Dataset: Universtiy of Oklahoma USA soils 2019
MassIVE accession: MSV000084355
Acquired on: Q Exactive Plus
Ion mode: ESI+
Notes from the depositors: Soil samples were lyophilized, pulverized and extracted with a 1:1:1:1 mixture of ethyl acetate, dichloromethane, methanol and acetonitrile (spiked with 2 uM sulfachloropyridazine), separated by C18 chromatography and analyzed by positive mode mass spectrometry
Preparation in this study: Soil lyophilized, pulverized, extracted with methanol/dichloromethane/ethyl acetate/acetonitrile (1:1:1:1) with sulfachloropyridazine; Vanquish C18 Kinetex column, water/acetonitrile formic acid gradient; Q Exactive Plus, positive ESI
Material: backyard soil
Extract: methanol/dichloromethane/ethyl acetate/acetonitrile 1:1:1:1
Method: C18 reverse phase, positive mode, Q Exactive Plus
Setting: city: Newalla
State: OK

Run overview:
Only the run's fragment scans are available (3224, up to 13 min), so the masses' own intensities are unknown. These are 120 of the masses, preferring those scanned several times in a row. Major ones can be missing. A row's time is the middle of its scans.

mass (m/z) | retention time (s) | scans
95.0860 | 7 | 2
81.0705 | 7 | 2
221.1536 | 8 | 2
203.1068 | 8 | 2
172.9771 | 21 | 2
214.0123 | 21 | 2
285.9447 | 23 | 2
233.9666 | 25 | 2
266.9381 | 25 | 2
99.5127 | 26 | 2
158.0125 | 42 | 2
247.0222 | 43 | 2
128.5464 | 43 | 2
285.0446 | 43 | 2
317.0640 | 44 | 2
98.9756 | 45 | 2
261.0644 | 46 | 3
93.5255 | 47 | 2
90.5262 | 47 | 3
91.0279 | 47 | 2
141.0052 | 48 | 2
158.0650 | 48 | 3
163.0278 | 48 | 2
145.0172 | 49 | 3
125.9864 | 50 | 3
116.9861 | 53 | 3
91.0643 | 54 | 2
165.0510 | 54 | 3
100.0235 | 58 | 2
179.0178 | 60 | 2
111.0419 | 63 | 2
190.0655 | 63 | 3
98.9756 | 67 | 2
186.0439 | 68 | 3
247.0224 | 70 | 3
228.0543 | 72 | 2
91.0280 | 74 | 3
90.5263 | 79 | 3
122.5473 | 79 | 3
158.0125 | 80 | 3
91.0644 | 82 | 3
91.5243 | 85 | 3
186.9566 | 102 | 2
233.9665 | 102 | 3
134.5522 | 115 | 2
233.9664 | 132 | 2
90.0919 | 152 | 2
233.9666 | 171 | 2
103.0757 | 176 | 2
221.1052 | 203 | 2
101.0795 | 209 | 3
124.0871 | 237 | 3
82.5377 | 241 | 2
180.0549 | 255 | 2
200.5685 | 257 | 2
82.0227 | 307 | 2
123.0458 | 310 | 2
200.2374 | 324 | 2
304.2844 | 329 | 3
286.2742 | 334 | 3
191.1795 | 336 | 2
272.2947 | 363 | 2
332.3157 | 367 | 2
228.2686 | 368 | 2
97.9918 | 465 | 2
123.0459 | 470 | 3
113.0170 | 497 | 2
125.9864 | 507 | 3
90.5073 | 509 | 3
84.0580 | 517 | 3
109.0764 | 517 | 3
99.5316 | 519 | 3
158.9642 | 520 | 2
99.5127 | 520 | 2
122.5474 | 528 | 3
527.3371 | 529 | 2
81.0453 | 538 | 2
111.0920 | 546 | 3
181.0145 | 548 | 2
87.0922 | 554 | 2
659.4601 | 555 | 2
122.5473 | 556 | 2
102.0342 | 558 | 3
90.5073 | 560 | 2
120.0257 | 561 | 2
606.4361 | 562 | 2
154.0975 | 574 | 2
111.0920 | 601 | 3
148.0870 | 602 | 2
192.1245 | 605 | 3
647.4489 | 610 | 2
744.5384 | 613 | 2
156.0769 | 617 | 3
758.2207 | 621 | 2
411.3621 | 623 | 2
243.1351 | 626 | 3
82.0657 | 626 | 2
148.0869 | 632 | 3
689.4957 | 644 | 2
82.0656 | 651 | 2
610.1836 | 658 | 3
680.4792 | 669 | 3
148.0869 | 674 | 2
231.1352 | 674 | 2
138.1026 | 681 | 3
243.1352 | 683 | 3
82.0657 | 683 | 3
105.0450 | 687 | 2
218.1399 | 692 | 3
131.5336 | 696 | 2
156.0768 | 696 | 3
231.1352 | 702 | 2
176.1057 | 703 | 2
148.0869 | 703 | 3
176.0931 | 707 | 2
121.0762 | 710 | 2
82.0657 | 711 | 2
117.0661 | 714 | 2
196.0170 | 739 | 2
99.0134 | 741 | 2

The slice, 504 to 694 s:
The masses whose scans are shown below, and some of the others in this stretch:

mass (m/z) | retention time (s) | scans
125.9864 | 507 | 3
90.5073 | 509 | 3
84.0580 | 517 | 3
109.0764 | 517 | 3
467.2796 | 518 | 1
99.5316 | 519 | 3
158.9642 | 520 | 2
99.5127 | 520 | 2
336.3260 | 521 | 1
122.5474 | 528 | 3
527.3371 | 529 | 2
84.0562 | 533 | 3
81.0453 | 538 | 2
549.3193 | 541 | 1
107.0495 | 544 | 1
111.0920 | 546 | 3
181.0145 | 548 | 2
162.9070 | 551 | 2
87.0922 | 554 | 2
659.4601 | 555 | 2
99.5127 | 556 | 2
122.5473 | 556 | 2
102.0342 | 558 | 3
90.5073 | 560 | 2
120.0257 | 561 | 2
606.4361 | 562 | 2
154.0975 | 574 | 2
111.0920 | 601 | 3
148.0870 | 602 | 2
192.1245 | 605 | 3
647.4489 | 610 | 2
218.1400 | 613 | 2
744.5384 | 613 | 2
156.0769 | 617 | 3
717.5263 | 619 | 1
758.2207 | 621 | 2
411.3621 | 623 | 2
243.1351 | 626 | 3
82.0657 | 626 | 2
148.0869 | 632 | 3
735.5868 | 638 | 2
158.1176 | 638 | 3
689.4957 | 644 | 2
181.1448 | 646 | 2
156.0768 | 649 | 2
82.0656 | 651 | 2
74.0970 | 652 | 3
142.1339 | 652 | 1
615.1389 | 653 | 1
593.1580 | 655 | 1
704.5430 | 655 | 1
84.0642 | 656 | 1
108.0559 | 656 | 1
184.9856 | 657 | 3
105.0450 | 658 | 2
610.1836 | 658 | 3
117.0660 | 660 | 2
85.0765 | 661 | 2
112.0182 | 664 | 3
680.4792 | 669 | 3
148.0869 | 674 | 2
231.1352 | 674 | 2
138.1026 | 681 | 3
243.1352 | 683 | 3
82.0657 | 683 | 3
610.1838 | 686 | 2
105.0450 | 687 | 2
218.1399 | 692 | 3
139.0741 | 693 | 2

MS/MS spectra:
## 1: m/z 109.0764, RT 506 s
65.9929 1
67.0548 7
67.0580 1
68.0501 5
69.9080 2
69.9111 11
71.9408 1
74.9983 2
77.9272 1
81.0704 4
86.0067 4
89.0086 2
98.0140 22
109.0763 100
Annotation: Likely formula C6H8N2 ([M+H]+, ion C6H9N2+).

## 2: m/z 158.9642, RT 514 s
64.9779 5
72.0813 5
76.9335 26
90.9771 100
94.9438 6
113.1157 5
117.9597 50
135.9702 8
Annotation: Reads as salt cluster ion.

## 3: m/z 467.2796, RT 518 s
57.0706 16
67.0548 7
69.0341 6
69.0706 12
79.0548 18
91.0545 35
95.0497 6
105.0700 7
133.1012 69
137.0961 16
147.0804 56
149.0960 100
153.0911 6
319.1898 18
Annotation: Composition C29H39O5+; not identified further.
Peak formulas, by exact mass:
- m/z 57.0706 C4H9+
- m/z 67.0548 C5H7+
- m/z 69.0341 C4H5O+
- m/z 69.0706 C5H9+
- m/z 79.0548 C6H7+
- m/z 91.0545 C7H7+
- m/z 95.0497 C6H7O+
- m/z 105.0700 C8H9+
- m/z 133.1012 C10H13+
- m/z 137.0961 C9H13O+
- m/z 147.0804 C10H11O+
- m/z 149.0960 C10H13O+
- m/z 153.0911 C9H13O2+
- m/z 319.1898 C19H27O4+ (loss of C10H12O)

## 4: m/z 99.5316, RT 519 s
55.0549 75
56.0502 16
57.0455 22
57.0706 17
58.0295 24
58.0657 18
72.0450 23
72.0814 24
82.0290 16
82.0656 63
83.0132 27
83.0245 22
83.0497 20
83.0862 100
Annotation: No formula scored well. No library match.

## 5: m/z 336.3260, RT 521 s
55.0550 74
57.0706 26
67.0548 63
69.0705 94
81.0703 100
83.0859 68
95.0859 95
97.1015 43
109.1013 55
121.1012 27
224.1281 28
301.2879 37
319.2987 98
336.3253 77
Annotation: Tentatively the lipid FA 22:2 amide (C22H41NO, [M+H]+).
Peak formulas, by exact mass:
- m/z 55.0550 C4H7+
- m/z 57.0706 C4H9+
- m/z 67.0548 C5H7+
- m/z 69.0705 C5H9+
- m/z 81.0703 C6H9+
- m/z 83.0859 C6H11+
- m/z 95.0859 C7H11+
- m/z 97.1015 C7H13+
- m/z 109.1013 C8H13+
- m/z 121.1012 C9H13+
- m/z 319.2987 C22H39O+ (loss of NH3)
- m/z 336.3253 C22H42NO+ (precursor)

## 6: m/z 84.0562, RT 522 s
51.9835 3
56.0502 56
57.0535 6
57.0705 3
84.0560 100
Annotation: Best ion formula, uncertain: C3H6N3+. A better scan would help confirm this.

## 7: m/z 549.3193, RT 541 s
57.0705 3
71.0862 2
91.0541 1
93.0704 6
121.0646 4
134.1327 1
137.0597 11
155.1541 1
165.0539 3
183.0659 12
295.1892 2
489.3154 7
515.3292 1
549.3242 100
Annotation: Low-mass fragments fit 155.1541 C9H19N2+, 93.0704 C7H9+, 91.0541 C7H7+, 71.0862 C5H11+, 57.0705 C4H9+. No formula scored well. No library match.

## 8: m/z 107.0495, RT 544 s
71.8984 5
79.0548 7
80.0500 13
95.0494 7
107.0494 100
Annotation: Composition C7H7O+; not identified further.

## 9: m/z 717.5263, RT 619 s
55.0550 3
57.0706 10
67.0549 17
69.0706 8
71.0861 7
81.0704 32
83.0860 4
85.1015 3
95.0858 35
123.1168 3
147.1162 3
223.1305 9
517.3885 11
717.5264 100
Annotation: Best ion formula, uncertain: C41H74NaO8+.
Peak formulas, by exact mass:
- m/z 55.0550 C4H7+
- m/z 57.0706 C4H9+
- m/z 67.0549 C5H7+
- m/z 69.0706 C5H9+
- m/z 71.0861 C5H11+
- m/z 81.0704 C6H9+
- m/z 83.0860 C6H11+
- m/z 85.1015 C6H13+
- m/z 95.0858 C7H11+
- m/z 123.1168 C9H15+
- m/z 147.1162 C11H15+
- m/z 223.1305 C11H20NaO3+
- m/z 717.5264 C41H74NaO8+ (precursor)

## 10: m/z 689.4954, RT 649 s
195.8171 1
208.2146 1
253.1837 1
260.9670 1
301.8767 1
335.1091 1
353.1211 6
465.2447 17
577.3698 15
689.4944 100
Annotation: Best ion formula, uncertain: C43H70NaO3S+. A better scan would help confirm this.
Peak formulas, by exact mass:
- m/z 465.2447 C27H38NaO3S+
- m/z 577.3698 C35H54NaO3S+ (loss of C8H16)
- m/z 689.4944 C43H70NaO3S+ (precursor)

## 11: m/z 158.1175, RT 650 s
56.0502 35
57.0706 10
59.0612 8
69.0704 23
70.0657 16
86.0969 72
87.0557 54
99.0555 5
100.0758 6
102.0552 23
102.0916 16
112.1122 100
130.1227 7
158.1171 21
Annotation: Likely formula C8H15NO2 ([M+H]+, ion C8H16NO2+).
Chance of each structure for C8H15NO2 [M+H]+:
- 0.13 2-(ethenylamino)-4-methylpentanoic acid, C=CNC(CC(C)C)C(=O)O
- 0.04 2-methyl-4-(2-methylpropyl)-1,3-oxazolidin-5-one, CC(C)CC1NC(C)OC1=O
- 0.83 other
Peak formulas, by exact mass:
- m/z 56.0502 C3H6N+ (loss of C5H10O2)
- m/z 57.0706 C4H9+ (loss of C4H7NO2)
- m/z 69.0704 C5H9+ (loss of C3H7NO2)
- m/z 70.0657 C4H8N+ (loss of C4H8O2)
- m/z 86.0969 C5H12N+ (loss of C3H4O2)
- m/z 100.0758 C5H10NO+ (loss of C3H6O)
- m/z 102.0552 C4H8NO2+ (loss of C4H8)
- m/z 102.0916 C5H12NO+ (loss of C3H4O)
- m/z 112.1122 C7H14N+ (loss of CH2O2)
- m/z 130.1227 C7H16NO+ (loss of CO)
- m/z 158.1171 C8H16NO2+ (precursor)

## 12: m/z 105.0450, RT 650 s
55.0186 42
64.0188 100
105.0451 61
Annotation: Best ion formula, uncertain: C6H5N2+. A better scan would help confirm this.
Peak formulas, by exact mass:
- m/z 64.0188 C4H2N+ (loss of C2H3N)
- m/z 105.0451 C6H5N2+ (precursor)

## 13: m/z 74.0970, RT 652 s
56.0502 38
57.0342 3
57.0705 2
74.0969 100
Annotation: Best ion formula, uncertain: C4H12N+.

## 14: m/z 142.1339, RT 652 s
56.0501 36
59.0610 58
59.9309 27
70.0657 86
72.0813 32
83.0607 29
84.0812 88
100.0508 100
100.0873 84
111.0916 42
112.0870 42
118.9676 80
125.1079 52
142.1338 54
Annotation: Composition C7H16N3+; not identified further.
Peak formulas, by exact mass:
- m/z 56.0501 C3H6N+ (loss of C4H10N2)
- m/z 59.0610 C2H7N2+ (loss of C5H9N)
- m/z 70.0657 C4H8N+ (loss of C3H8N2)
- m/z 72.0813 C4H10N+ (loss of C3H6N2)
- m/z 83.0607 C4H7N2+ (loss of C3H9N)
- m/z 84.0812 C5H10N+ (loss of C2H6N2)
- m/z 100.0873 C4H10N3+ (loss of C3H6)
- m/z 111.0916 C6H11N2+ (loss of CH5N)
- m/z 112.0870 C5H10N3+ (loss of C2H6)
- m/z 125.1079 C7H13N2+ (loss of NH3)
- m/z 142.1338 C7H16N3+ (precursor)

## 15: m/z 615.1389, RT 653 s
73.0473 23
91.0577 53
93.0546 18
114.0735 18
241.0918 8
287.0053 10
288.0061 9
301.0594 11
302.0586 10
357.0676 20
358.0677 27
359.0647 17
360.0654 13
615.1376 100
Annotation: Low-mass fragments fit 93.0546 C3H9O3+. No formula scored well. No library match.

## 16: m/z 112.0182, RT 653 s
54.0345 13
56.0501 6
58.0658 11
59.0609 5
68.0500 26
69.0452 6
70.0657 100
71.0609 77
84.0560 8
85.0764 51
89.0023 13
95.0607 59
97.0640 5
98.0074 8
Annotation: No formula scored well. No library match.

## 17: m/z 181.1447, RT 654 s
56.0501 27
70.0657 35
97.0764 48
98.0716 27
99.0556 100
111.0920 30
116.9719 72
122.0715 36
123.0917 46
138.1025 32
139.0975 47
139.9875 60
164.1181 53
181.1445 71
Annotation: Best ion formula, uncertain: C9H17N4+.
Peak formulas, by exact mass:
- m/z 56.0501 C3H6N+ (loss of C6H11N3)
- m/z 70.0657 C4H8N+ (loss of C5H9N3)
- m/z 97.0764 C5H9N2+ (loss of C4H8N2)
- m/z 98.0716 C4H8N3+ (loss of C5H9N)
- m/z 111.0920 C6H11N2+ (loss of C3H6N2)
- m/z 122.0715 C6H8N3+ (loss of C3H9N)
- m/z 123.0917 C7H11N2+ (loss of C2H6N2)
- m/z 138.1025 C7H12N3+ (loss of C2H5N)
- m/z 139.0975 C6H11N4+ (loss of C3H6)
- m/z 164.1181 C9H14N3+ (loss of NH3)
- m/z 181.1445 C9H17N4+ (precursor)

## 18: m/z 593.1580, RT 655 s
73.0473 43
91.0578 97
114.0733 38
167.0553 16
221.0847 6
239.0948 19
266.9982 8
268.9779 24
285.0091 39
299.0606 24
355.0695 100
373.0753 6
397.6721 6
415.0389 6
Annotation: Reads as siloxane background ion.

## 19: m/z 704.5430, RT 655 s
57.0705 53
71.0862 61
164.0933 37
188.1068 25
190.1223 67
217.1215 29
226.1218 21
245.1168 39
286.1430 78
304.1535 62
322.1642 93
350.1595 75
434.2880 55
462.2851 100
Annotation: Low-mass fragments fit 71.0862 C5H11+, 57.0705 C4H9+. No formula scored well. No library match.

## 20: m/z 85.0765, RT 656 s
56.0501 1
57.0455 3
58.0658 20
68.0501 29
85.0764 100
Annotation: Likely formula C4H8N2 ([M+H]+, ion C4H9N2+).
Chance of each structure for C4H8N2 [M+H]+:
- 0.06 4-aminobutanenitrile, N#CCCCN
- 0.04 2-methylpropane-1,3-diimine, CC(C=N)C=N
- 0.90 other
Peak formulas, by exact mass:
- m/z 56.0501 C3H6N+ (loss of CH3N)
- m/z 57.0455 C2H5N2+ (loss of C2H4)
- m/z 58.0658 C3H8N+ (loss of HCN)
- m/z 68.0501 C4H6N+ (loss of NH3)
- m/z 85.0764 C4H9N2+ (precursor)

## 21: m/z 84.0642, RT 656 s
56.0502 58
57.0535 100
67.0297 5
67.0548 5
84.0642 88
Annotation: Precursor loses HCN to 57.0535. No formula scored well. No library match.

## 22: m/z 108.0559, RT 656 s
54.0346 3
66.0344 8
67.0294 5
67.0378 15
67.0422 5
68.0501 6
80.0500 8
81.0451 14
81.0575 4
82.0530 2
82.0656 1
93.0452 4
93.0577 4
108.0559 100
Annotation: Composition C5H6N3+; not identified further.
Peak formulas, by exact mass:
- m/z 54.0346 C3H4N+ (loss of C2H2N2)
- m/z 66.0344 C4H4N+ (loss of CH2N2)
- m/z 67.0294 C3H3N2+ (loss of C2H3N)
- m/z 68.0501 C4H6N+ (loss of CN2)
- m/z 81.0451 C4H5N2+ (loss of HCN)
- m/z 108.0559 C5H6N3+ (precursor)

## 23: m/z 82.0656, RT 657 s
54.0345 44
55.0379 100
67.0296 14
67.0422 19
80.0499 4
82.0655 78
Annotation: Likely formula C5H7N ([M+H]+, ion C5H8N+).

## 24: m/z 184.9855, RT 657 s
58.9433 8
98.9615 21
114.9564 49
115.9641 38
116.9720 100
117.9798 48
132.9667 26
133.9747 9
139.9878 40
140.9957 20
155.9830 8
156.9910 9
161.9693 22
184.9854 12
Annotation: Reads as inorganic or metal-containing ion.

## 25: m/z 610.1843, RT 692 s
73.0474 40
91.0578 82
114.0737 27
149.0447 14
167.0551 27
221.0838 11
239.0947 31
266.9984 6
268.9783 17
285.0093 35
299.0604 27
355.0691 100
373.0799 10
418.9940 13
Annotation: Reads as siloxane background ion.

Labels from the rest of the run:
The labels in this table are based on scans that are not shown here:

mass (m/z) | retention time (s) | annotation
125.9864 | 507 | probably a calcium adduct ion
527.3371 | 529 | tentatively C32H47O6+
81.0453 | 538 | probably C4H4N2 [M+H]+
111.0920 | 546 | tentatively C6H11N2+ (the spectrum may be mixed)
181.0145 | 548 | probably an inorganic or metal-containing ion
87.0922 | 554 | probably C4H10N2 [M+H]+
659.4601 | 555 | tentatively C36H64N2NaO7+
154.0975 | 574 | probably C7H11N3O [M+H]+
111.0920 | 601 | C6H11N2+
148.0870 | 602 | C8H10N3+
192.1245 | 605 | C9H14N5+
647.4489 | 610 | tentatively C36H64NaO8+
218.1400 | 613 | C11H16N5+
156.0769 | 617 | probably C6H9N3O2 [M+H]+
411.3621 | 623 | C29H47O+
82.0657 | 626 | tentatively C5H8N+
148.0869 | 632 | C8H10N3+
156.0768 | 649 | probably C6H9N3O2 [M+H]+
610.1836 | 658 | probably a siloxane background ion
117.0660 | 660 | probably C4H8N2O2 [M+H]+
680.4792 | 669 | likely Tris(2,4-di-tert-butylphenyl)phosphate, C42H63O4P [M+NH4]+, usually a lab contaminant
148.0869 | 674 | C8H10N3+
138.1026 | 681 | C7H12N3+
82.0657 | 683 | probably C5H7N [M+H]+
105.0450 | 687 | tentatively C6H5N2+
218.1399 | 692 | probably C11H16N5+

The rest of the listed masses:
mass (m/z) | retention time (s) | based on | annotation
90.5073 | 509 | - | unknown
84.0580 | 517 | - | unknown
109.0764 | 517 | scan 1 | probably C6H8N2 [M+H]+
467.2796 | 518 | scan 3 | C29H39O5+
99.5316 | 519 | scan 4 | unknown
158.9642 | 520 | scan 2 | probably a salt cluster ion
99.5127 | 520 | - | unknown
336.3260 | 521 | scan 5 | tentatively FA 22:2 amide, C22H41NO [M+H]+, usually a lab contaminant
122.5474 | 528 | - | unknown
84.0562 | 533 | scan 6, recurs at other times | tentatively C3H6N3+ (perhaps background, or a peak's tail)
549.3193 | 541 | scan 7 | unknown
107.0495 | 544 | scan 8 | probably C7H7O+
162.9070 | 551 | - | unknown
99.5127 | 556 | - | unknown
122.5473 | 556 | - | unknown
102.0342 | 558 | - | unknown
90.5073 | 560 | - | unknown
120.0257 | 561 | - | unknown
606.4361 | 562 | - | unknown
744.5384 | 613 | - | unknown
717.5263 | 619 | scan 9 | tentatively C41H74NaO8+
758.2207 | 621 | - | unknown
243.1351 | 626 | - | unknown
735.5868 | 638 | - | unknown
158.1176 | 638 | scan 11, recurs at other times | probably C8H15NO2 [M+H]+ (perhaps background, or a peak's tail)
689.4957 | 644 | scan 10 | tentatively C43H70NaO3S+
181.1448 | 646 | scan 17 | tentatively C9H17N4+
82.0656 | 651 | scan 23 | probably C5H7N [M+H]+
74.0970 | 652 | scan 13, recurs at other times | tentatively C4H12N+ (perhaps background, or a peak's tail)
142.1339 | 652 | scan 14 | C7H16N3+
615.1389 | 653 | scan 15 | unknown
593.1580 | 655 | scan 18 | probably a siloxane background ion
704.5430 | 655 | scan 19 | unknown
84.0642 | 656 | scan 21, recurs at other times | unknown (perhaps background, or a peak's tail)
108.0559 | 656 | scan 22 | C5H6N3+
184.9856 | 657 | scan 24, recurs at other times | probably an inorganic or metal-containing ion (perhaps background, or a peak's tail)
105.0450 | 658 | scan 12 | tentatively C6H5N2+
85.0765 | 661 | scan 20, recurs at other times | probably C4H8N2 [M+H]+ (perhaps background, or a peak's tail)
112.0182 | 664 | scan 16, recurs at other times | unknown (perhaps background, or a peak's tail)
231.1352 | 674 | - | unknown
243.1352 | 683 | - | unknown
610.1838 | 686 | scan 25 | probably a siloxane background ion
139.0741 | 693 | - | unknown